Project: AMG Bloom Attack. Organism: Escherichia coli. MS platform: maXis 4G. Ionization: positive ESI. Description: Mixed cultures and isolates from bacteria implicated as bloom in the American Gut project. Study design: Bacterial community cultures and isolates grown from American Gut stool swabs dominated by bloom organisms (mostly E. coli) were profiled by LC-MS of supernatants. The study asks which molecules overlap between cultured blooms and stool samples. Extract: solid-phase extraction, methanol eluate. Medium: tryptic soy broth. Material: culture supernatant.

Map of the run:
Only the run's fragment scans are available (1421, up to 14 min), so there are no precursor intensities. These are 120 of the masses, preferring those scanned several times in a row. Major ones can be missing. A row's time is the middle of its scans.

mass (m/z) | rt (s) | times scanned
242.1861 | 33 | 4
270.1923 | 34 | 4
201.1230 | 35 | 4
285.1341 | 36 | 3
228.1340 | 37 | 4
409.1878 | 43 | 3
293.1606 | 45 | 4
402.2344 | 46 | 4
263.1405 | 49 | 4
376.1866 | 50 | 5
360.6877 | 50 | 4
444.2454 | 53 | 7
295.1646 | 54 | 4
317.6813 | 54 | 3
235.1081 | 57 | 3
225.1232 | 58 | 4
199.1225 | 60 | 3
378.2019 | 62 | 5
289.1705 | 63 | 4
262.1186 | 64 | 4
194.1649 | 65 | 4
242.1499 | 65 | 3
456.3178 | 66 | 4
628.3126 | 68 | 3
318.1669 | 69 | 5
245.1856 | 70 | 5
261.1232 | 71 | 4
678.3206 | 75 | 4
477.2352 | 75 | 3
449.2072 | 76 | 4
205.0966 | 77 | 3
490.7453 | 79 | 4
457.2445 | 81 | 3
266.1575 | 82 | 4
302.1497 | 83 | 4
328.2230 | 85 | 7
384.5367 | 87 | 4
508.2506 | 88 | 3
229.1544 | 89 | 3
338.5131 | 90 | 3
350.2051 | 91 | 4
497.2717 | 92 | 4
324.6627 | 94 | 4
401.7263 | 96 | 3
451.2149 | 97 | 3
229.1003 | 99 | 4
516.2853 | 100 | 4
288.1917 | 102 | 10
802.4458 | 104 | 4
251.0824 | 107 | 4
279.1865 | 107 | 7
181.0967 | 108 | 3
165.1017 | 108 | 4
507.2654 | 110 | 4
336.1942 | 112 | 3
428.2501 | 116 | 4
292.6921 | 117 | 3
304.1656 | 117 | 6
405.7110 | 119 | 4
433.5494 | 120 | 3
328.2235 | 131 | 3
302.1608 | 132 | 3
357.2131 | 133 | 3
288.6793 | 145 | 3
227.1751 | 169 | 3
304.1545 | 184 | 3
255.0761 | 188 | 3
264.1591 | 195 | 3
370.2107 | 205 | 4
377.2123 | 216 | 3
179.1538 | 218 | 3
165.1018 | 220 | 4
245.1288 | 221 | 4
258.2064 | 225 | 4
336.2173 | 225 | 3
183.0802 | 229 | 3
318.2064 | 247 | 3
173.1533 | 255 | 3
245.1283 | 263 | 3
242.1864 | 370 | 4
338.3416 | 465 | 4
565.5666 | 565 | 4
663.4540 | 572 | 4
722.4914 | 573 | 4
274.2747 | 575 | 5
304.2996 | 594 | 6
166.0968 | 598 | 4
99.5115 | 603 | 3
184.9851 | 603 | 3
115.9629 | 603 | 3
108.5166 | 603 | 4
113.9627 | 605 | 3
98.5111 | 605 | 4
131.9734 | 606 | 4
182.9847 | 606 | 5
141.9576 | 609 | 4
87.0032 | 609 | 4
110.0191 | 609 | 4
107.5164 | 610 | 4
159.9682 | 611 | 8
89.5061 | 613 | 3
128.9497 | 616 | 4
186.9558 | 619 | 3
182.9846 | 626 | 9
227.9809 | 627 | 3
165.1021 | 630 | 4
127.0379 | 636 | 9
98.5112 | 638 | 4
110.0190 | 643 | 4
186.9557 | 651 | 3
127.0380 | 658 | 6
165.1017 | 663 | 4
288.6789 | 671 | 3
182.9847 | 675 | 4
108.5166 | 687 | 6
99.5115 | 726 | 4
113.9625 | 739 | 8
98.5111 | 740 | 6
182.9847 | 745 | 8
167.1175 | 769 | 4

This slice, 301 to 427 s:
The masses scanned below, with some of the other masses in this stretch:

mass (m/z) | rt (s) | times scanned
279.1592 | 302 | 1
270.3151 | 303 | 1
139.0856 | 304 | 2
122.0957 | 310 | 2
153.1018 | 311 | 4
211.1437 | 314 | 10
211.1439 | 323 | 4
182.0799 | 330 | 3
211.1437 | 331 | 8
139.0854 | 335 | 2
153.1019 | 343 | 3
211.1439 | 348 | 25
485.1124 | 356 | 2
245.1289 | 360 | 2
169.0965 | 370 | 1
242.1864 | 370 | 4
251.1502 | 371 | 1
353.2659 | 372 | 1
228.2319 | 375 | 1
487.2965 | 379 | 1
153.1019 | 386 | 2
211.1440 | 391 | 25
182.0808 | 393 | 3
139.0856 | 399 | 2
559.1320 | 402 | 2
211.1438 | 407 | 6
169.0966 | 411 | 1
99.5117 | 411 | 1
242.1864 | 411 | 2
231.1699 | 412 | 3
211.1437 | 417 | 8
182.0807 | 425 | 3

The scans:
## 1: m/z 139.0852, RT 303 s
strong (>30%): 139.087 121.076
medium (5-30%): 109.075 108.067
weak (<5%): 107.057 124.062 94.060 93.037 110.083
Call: C7H11N2O+; most likely C7H10N2O as [M+H]+. No structure assigned. Confidence 0.91.
Candidates for C7H10N2O [M+H]+, with the chance of each: 2-(3-methylpyrazin-2-yl)ethanol, Cc1nccnc1CCO 23%; 2-(6-methylpyrazin-2-yl)ethanol, Cc1cncc(CCO)n1 21%; 2-(5-methylpyrazin-2-yl)ethanol, Cc1cnc(CCO)cn1 5%; 3-(2-methyl-1H-imidazol-5-yl)prop-2-en-1-ol, Cc1ncc(C=CCO)[nH]1 3%; other 48%
Peaks: m/z 109.075 C6H9N2+; m/z 121.076 C7H9N2+; m/z 139.087 C7H11N2O+ (precursor)

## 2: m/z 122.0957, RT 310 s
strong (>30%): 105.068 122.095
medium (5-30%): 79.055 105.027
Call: Composition C8H12N+; not identified further. Confidence 0.98.
Peaks: m/z 79.055 C6H7+; m/z 105.068 C8H9+; m/z 122.095 C8H12N+ (precursor)

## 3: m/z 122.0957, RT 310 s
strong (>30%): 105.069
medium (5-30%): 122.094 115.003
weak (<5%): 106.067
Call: Ion formula probably C8H12N+. Confidence 0.89.
Peaks: m/z 105.069 C8H9+

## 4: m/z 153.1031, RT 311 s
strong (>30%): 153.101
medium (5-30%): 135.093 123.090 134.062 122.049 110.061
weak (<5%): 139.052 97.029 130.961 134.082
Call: Composition C8H13N2O+; not identified further. This scan alone may not settle the call.

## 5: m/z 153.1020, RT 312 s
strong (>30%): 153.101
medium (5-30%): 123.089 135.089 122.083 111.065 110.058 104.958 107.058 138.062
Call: C8H13N2O+; most likely C8H12N2O as [M+H]+. No structure assigned. This scan alone may not settle the call. Confidence 0.90.
Peaks: m/z 107.058 C6H7N2+; m/z 110.058 C6H8NO+; m/z 123.089 C7H11N2+; m/z 135.089 C8H11N2+; m/z 153.101 C8H13N2O+ (precursor)

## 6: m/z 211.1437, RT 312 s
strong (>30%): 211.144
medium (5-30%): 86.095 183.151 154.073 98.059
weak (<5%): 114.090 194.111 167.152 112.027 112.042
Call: [M+H]+ of C11H18N2O2; a weak lead is Cyclo(proline-leucine), CC(C)CC1NC(=O)C2CCCN2C1=O or something close to it. Confidence 0.57. Class: Carboxylic acids and derivatives.
Peaks: m/z 86.095 C5H12N+; m/z 98.059 C5H8NO+; m/z 114.090 C6H12NO+; m/z 167.152 C10H19N2+; m/z 211.144 C11H19N2O2+ (precursor)

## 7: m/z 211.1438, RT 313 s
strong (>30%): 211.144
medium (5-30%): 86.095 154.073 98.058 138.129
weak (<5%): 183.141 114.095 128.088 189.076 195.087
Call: Ion formula probably C11H19N2O2+. Confidence 0.79. Class: Carboxylic acids and derivatives.
Candidates for C11H18N2O2 [M+H]+, with the chance of each: Cyclo(proline-leucine), CC(C)CC1NC(=O)C2CCCN2C1=O 43%; CCCCC1NC(=O)C2CCCN2C1=O 7%; other 50%
Peaks: m/z 86.095 C5H12N+; m/z 98.058 C5H8NO+; m/z 211.144 C11H19N2O2+ (precursor)

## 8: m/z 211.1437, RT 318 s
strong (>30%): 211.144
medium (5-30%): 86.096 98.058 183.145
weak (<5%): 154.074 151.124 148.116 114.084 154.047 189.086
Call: [M+H]+ of C11H18N2O2; a weak lead is Cyclo(proline-leucine), CC(C)CC1NC(=O)C2CCCN2C1=O or something close to it.

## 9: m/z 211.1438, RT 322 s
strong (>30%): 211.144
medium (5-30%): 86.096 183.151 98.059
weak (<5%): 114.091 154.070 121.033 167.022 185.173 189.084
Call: Composition C11H19N2O2+; not identified further.

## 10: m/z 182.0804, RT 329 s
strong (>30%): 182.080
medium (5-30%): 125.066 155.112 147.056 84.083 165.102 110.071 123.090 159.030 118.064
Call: Ion formula probably C9H12NO3+. This scan alone may not settle the call.

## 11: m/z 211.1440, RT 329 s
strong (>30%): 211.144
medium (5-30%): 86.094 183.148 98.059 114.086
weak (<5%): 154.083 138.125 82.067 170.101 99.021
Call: Composition C11H19N2O2+; not identified further.

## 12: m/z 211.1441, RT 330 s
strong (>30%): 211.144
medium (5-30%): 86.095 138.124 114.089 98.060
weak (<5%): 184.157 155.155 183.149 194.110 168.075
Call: [M+H]+ of C11H18N2O2; a weak lead is Cyclo(proline-leucine), CC(C)CC1NC(=O)C2CCCN2C1=O or something close to it. Confidence 0.55. Class: Carboxylic acids and derivatives.
Candidates for C11H18N2O2 [M+H]+, with the chance of each: Cyclo(proline-leucine), CC(C)CC1NC(=O)C2CCCN2C1=O 34%; CCCCC1NC(=O)C2CCCN2C1=O 9%; other 57%
Peaks: m/z 86.095 C5H12N+; m/z 98.060 C5H8NO+; m/z 155.155 C9H19N2+; m/z 183.149 C10H19N2O+; m/z 211.144 C11H19N2O2+ (precursor)

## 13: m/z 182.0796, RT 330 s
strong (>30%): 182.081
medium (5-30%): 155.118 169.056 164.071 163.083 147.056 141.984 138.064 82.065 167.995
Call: Ion formula probably C9H12NO3+. This scan alone may not settle the call.

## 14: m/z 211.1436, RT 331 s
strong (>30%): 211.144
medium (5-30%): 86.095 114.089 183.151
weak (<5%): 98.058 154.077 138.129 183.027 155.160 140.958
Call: [M+H]+ of C11H18N2O2; a weak lead is Cyclo(proline-leucine), CC(C)CC1NC(=O)C2CCCN2C1=O or something close to it. Confidence 0.57. Class: Carboxylic acids and derivatives.
Peaks: m/z 86.095 C5H12N+; m/z 98.058 C5H8NO+; m/z 114.089 C6H12NO+; m/z 211.144 C11H19N2O2+ (precursor)

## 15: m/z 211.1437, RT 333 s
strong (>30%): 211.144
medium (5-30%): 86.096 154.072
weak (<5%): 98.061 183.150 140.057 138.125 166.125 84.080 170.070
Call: Ion formula probably C11H19N2O2+. Confidence 0.81. Class: Carboxylic acids and derivatives.
Candidates for C11H18N2O2 [M+H]+, with the chance of each: Cyclo(proline-leucine), CC(C)CC1NC(=O)C2CCCN2C1=O 9%; CCCCC1NC(=O)C2CCCN2C1=O 6%; other 85%
Peaks: m/z 84.080 C5H10N+; m/z 86.096 C5H12N+; m/z 98.061 C5H8NO+; m/z 138.125 C9H16N+; m/z 183.150 C10H19N2O+; m/z 211.144 C11H19N2O2+ (precursor)

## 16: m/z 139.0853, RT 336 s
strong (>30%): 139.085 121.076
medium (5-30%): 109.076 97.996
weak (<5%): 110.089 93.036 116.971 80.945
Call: C7H11N2O+; most likely C7H10N2O as [M+H]+. No structure assigned. This scan alone may not settle the call. Confidence 0.84.
Candidates for C7H10N2O [M+H]+, with the chance of each: 2-(3-methylpyrazin-2-yl)ethanol, Cc1nccnc1CCO 24%; 2-(6-methylpyrazin-2-yl)ethanol, Cc1cncc(CCO)n1 17%; 2-(5-methylpyrazin-2-yl)ethanol, Cc1cnc(CCO)cn1 4%; 3-(2-methyl-1H-imidazol-5-yl)prop-2-en-1-ol, Cc1ncc(C=CCO)[nH]1 3%; other 52%
Peaks: m/z 109.076 C6H9N2+; m/z 121.076 C7H9N2+; m/z 139.085 C7H11N2O+ (precursor)

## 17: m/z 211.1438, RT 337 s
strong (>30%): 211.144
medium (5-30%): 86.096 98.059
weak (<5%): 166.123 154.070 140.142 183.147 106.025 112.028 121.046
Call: Ion formula probably C11H19N2O2+. Confidence 0.84. Class: Carboxylic acids and derivatives.
Candidates for C11H18N2O2 [M+H]+, with the chance of each: Cyclo(proline-leucine), CC(C)CC1NC(=O)C2CCCN2C1=O 7%; CCCCC1NC(=O)C2CCCN2C1=O 5%; other 88%
Peaks: m/z 86.096 C5H12N+; m/z 98.059 C5H8NO+; m/z 140.142 C9H18N+; m/z 166.123 C10H16NO+; m/z 183.147 C10H19N2O+; m/z 211.144 C11H19N2O2+ (precursor)

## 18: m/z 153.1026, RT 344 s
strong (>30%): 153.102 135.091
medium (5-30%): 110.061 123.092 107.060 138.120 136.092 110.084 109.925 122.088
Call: C8H13N2O+; most likely C8H12N2O as [M+H]+. No structure assigned. Confidence 0.92.
Peaks: m/z 107.060 C6H7N2+; m/z 123.092 C7H11N2+; m/z 135.091 C8H11N2+; m/z 153.102 C8H13N2O+ (precursor)

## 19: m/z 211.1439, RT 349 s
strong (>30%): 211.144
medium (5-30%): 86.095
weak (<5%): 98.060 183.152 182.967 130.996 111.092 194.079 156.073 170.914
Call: Composition C11H19N2O2+; not identified further. Confidence 0.92.
Candidates for C11H18N2O2 [M+H]+, with the chance of each: Cyclo(proline-leucine), CC(C)CC1NC(=O)C2CCCN2C1=O 9%; CCCCC1NC(=O)C2CCCN2C1=O 9%; other 82%
Peaks: m/z 86.095 C5H12N+; m/z 98.060 C5H8NO+; m/z 111.092 C6H11N2+; m/z 211.144 C11H19N2O2+ (precursor)

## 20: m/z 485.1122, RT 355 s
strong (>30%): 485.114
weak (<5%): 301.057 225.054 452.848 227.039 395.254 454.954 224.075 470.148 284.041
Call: Composition C23H21F3N2NaO3S+; not identified further. This ion alone may not settle the call. Confidence 0.98.

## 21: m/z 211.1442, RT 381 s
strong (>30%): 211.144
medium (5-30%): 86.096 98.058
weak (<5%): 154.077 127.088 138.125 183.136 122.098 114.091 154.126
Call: C11H19N2O2+; most likely C11H18N2O2 as [M+H]+. No structure assigned. Confidence 0.86. Class: Carboxylic acids and derivatives.
Candidates for C11H18N2O2 [M+H]+, with the chance of each: Cyclo(proline-leucine), CC(C)CC1NC(=O)C2CCCN2C1=O 25%; CCCCC1NC(=O)C2CCCN2C1=O 9%; other 66%
Peaks: m/z 86.096 C5H12N+; m/z 98.058 C5H8NO+; m/z 114.091 C6H12NO+; m/z 138.125 C9H16N+; m/z 211.144 C11H19N2O2+ (precursor)

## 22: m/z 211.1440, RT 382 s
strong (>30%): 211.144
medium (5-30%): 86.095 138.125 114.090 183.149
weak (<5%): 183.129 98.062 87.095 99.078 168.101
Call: [M+H]+ of C11H18N2O2; a weak lead is Cyclo(proline-leucine), CC(C)CC1NC(=O)C2CCCN2C1=O or something close to it. Confidence 0.57. Class: Carboxylic acids and derivatives.
Peaks: m/z 86.095 C5H12N+; m/z 114.090 C6H12NO+; m/z 168.101 C9H14NO2+; m/z 183.149 C10H19N2O+; m/z 211.144 C11H19N2O2+ (precursor)

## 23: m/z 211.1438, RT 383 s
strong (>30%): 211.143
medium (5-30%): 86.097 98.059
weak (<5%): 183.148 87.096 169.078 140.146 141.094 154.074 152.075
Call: C11H19N2O2+; most likely C11H18N2O2 as [M+H]+. No structure assigned. Confidence 0.81. Class: Carboxylic acids and derivatives.
Candidates for C11H18N2O2 [M+H]+, with the chance of each: Cyclo(proline-leucine), CC(C)CC1NC(=O)C2CCCN2C1=O 22%; CCCCC1NC(=O)C2CCCN2C1=O 8%; other 70%
Peaks: m/z 86.097 C5H12N+; m/z 98.059 C5H8NO+; m/z 183.148 C10H19N2O+; m/z 211.143 C11H19N2O2+ (precursor)

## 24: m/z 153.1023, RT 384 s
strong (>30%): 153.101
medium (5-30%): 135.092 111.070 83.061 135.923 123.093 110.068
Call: Ion formula probably C8H13N2O+. Confidence 0.52.
Candidates for C8H12N2O [M+H]+, with the chance of each: CCc1ncc(CO)nc1C (in silico) 7%; 1-(1,2-dihydropyridazin-4-yl)-2-methylpropan-1-one, CC(C)C(=O)C1=CNNC=C1 4%; other 89%
Peaks: m/z 83.061 C4H7N2+; m/z 135.092 C8H11N2+; m/z 153.101 C8H13N2O+ (precursor)

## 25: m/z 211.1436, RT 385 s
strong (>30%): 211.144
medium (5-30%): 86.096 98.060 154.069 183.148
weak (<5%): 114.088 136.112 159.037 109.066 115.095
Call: Composition C11H19N2O2+; not identified further. Confidence 0.96. Class: Carboxylic acids and derivatives.
Candidates for C11H18N2O2 [M+H]+, with the chance of each: Cyclo(proline-leucine), CC(C)CC1NC(=O)C2CCCN2C1=O 13%; CCCCC1NC(=O)C2CCCN2C1=O 4%; other 83%
Peaks: m/z 86.096 C5H12N+; m/z 98.060 C5H8NO+; m/z 136.112 C9H14N+; m/z 183.148 C10H19N2O+; m/z 211.144 C11H19N2O2+ (precursor)

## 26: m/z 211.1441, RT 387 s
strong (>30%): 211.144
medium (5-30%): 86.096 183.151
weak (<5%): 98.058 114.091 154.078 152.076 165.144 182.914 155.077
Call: [M+H]+ of C11H18N2O2; a weak lead is Cyclo(proline-leucine), CC(C)CC1NC(=O)C2CCCN2C1=O or something close to it. Confidence 0.63. Class: Carboxylic acids and derivatives.
Candidates for C11H18N2O2 [M+H]+, with the chance of each: Cyclo(proline-leucine), CC(C)CC1NC(=O)C2CCCN2C1=O 34%; CCCCC1NC(=O)C2CCCN2C1=O 9%; other 57%
Peaks: m/z 86.096 C5H12N+; m/z 98.058 C5H8NO+; m/z 114.091 C6H12NO+; m/z 211.144 C11H19N2O2+ (precursor)

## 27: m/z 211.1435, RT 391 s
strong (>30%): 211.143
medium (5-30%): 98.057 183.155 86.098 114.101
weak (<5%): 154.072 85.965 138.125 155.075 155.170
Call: C11H19N2O2+; most likely C11H18N2O2 as [M+H]+. No structure assigned.

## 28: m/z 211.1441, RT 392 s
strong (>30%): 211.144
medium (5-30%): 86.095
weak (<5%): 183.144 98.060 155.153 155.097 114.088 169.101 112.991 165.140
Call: C11H19N2O2+; most likely C11H18N2O2 as [M+H]+. No structure assigned. Confidence 0.89. Class: Carboxylic acids and derivatives.
Candidates for C11H18N2O2 [M+H]+, with the chance of each: Cyclo(proline-leucine), CC(C)CC1NC(=O)C2CCCN2C1=O 10%; CCCCC1NC(=O)C2CCCN2C1=O 6%; other 84%
Peaks: m/z 86.095 C5H12N+; m/z 98.060 C5H8NO+; m/z 155.153 C9H19N2+; m/z 211.144 C11H19N2O2+ (precursor)

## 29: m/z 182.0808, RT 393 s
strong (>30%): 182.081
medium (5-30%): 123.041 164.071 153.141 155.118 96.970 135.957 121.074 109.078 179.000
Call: C9H12NO3+; most likely C9H11NO3 as [M+H]+. No structure assigned.

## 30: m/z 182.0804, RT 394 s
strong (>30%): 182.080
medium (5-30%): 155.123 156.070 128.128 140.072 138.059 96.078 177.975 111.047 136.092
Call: Composition C9H12NO3+; not identified further. This scan alone may not settle the call.

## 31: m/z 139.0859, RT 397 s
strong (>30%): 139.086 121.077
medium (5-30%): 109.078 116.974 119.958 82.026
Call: Ion formula probably C7H11N2O+.

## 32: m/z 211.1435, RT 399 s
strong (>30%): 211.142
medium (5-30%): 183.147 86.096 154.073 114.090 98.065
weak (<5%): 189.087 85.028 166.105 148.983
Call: C11H19N2O2+; most likely C11H18N2O2 as [M+H]+. No structure assigned. Confidence 0.83. Class: Carboxylic acids and derivatives.
Candidates for C11H18N2O2 [M+H]+, with the chance of each: Cyclo(proline-leucine), CC(C)CC1NC(=O)C2CCCN2C1=O 43%; CCCCC1NC(=O)C2CCCN2C1=O 6%; other 51%
Peaks: m/z 85.028 C4H5O2+; m/z 86.096 C5H12N+; m/z 114.090 C6H12NO+; m/z 183.147 C10H19N2O+; m/z 211.142 C11H19N2O2+ (precursor)

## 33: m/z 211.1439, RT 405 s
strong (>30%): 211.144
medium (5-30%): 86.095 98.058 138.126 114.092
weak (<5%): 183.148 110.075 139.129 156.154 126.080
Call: [M+H]+ of C11H18N2O2; a weak lead is Cyclo(proline-leucine), CC(C)CC1NC(=O)C2CCCN2C1=O or something close to it. Confidence 0.63. Class: Carboxylic acids and derivatives.
Candidates for C11H18N2O2 [M+H]+, with the chance of each: Cyclo(proline-leucine), CC(C)CC1NC(=O)C2CCCN2C1=O 43%; CCCCC1NC(=O)C2CCCN2C1=O 6%; other 51%
Peaks: m/z 86.095 C5H12N+; m/z 114.092 C6H12NO+; m/z 138.126 C9H16N+; m/z 183.148 C10H19N2O+; m/z 211.144 C11H19N2O2+ (precursor)

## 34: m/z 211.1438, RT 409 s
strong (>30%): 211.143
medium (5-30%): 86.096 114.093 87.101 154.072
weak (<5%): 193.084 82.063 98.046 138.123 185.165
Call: [M+H]+ of C11H18N2O2; a weak lead is Cyclo(proline-leucine), CC(C)CC1NC(=O)C2CCCN2C1=O or something close to it. Confidence 0.65.
Candidates for C11H18N2O2 [M+H]+, with the chance of each: Cyclo(proline-leucine), CC(C)CC1NC(=O)C2CCCN2C1=O 43%; CCCCC1NC(=O)C2CCCN2C1=O 7%; other 50%
Peaks: m/z 82.063 C5H8N+; m/z 86.096 C5H12N+; m/z 211.143 C11H19N2O2+ (precursor)

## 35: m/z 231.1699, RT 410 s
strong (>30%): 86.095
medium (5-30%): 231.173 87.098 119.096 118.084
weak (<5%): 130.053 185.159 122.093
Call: C11H23N2O3+; most likely C11H22N2O3 as [M+H]+. No structure assigned. Confidence 0.93. Class: Carboxylic acids and derivatives. This scan alone may not settle the call.
Peaks: m/z 86.095 C5H12N+; m/z 118.084 C5H12NO2+

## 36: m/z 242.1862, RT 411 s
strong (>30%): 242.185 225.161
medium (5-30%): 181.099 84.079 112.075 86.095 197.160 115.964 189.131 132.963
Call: Ion formula probably C12H24N3O2+. This scan alone may not settle the call.

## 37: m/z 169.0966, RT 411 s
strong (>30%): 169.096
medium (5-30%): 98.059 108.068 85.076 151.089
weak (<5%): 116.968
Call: C8H13N2O2+; most likely C8H12N2O2 as [M+H]+. No structure assigned. Confidence 0.92.
Candidates for C8H12N2O2 [M+H]+, with the chance of each: 3-[2-[[(Z)-3-oxoprop-1-enyl]amino]ethylamino]prop-2-enal, O=CC=CNCCNC=CC=O 15%; other 85%
Peaks: m/z 85.076 C4H9N2+; m/z 98.059 C5H8NO+; m/z 169.096 C8H13N2O2+ (precursor)

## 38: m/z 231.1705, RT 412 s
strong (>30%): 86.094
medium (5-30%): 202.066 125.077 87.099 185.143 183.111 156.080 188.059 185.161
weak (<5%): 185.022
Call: C11H23N2O3+; most likely C11H22N2O3 as [M+H]+. No structure assigned. Confidence 0.94. Class: Carboxylic acids and derivatives.
Candidates for C11H22N2O3 [M+H]+, with the chance of each: Leucylvaline, CC(C)CC(N)C(=O)NC(C(=O)O)C(C)C 15%; other 85%
Peaks: m/z 86.094 C5H12N+; m/z 183.111 C9H15N2O2+

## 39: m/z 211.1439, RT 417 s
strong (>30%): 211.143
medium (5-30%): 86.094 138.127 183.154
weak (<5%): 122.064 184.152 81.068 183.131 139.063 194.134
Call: Ion formula probably C11H19N2O2+.

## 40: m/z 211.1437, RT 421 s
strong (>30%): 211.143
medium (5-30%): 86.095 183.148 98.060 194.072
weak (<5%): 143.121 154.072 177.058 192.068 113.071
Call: C11H19N2O2+; most likely C11H18N2O2 as [M+H]+. No structure assigned. Confidence 0.78. Class: Carboxylic acids and derivatives.
Candidates for C11H18N2O2 [M+H]+, with the chance of each: Cyclo(proline-leucine), CC(C)CC1NC(=O)C2CCCN2C1=O 43%; CCCCC1NC(=O)C2CCCN2C1=O 7%; other 50%
Peaks: m/z 86.095 C5H12N+; m/z 98.060 C5H8NO+; m/z 113.071 C5H9N2O+; m/z 183.148 C10H19N2O+; m/z 211.143 C11H19N2O2+ (precursor)

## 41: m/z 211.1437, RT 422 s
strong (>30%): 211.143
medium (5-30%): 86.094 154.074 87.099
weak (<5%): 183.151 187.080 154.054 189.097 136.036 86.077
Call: Ion formula probably C11H19N2O2+.

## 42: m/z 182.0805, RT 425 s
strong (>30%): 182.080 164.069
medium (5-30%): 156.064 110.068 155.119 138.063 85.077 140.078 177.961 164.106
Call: Composition C9H12NO3+; not identified further. This scan alone may not settle the call.

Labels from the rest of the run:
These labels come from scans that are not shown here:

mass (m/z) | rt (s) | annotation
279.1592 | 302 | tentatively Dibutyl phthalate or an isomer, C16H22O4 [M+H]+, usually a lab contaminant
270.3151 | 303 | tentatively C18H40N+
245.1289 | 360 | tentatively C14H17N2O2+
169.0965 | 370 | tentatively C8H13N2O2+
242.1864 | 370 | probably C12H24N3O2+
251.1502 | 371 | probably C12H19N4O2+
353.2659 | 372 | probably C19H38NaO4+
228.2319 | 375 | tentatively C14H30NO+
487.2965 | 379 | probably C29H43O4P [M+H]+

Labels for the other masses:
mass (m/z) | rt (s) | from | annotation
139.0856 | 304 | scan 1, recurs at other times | probably C7H10N2O [M+H]+ (perhaps background, or a peak's tail)
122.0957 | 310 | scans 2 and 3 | C8H12N+
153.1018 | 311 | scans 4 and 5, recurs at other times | probably C8H12N2O [M+H]+ (perhaps background, or a peak's tail)
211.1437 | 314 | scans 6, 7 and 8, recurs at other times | tentatively Cyclo(proline-leucine) or an isomer, C11H18N2O2 [M+H]+ (perhaps background, or a peak's tail)
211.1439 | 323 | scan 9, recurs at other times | probably C11H19N2O2+ (perhaps background, or a peak's tail)
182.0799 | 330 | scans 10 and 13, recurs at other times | tentatively C9H12NO3+ (perhaps background, or a peak's tail)
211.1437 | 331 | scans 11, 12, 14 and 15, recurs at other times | tentatively Cyclo(proline-leucine) or an isomer, C11H18N2O2 [M+H]+ (perhaps background, or a peak's tail)
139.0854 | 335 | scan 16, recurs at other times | probably C7H10N2O [M+H]+ (perhaps background, or a peak's tail)
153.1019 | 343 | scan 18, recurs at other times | probably C8H12N2O [M+H]+ (perhaps background, or a peak's tail)
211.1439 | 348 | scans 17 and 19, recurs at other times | tentatively C11H19N2O2+ (perhaps background, or a peak's tail)
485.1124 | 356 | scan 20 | probably C23H21F3N2NaO3S+
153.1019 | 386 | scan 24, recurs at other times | tentatively C8H13N2O+ (perhaps background, or a peak's tail)
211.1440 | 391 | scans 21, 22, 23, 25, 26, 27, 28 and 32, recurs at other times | tentatively Cyclo(proline-leucine) or an isomer, C11H18N2O2 [M+H]+ (perhaps background, or a peak's tail)
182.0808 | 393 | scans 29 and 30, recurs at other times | probably C9H11NO3 [M+H]+ (perhaps background, or a peak's tail)
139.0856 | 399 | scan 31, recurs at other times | tentatively C7H11N2O+ (perhaps background, or a peak's tail)
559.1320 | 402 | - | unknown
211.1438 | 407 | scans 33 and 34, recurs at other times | tentatively Cyclo(proline-leucine) or an isomer, C11H18N2O2 [M+H]+ (perhaps background, or a peak's tail)
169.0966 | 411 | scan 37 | probably C8H12N2O2 [M+H]+
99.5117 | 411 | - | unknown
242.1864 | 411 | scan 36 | tentatively C12H24N3O2+
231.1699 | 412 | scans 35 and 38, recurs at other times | probably C11H22N2O3 [M+H]+ (perhaps background, or a peak's tail)
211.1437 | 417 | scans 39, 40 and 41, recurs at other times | probably C11H18N2O2 [M+H]+ (perhaps background, or a peak's tail)
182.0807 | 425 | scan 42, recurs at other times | probably C9H12NO3+ (perhaps background, or a peak's tail)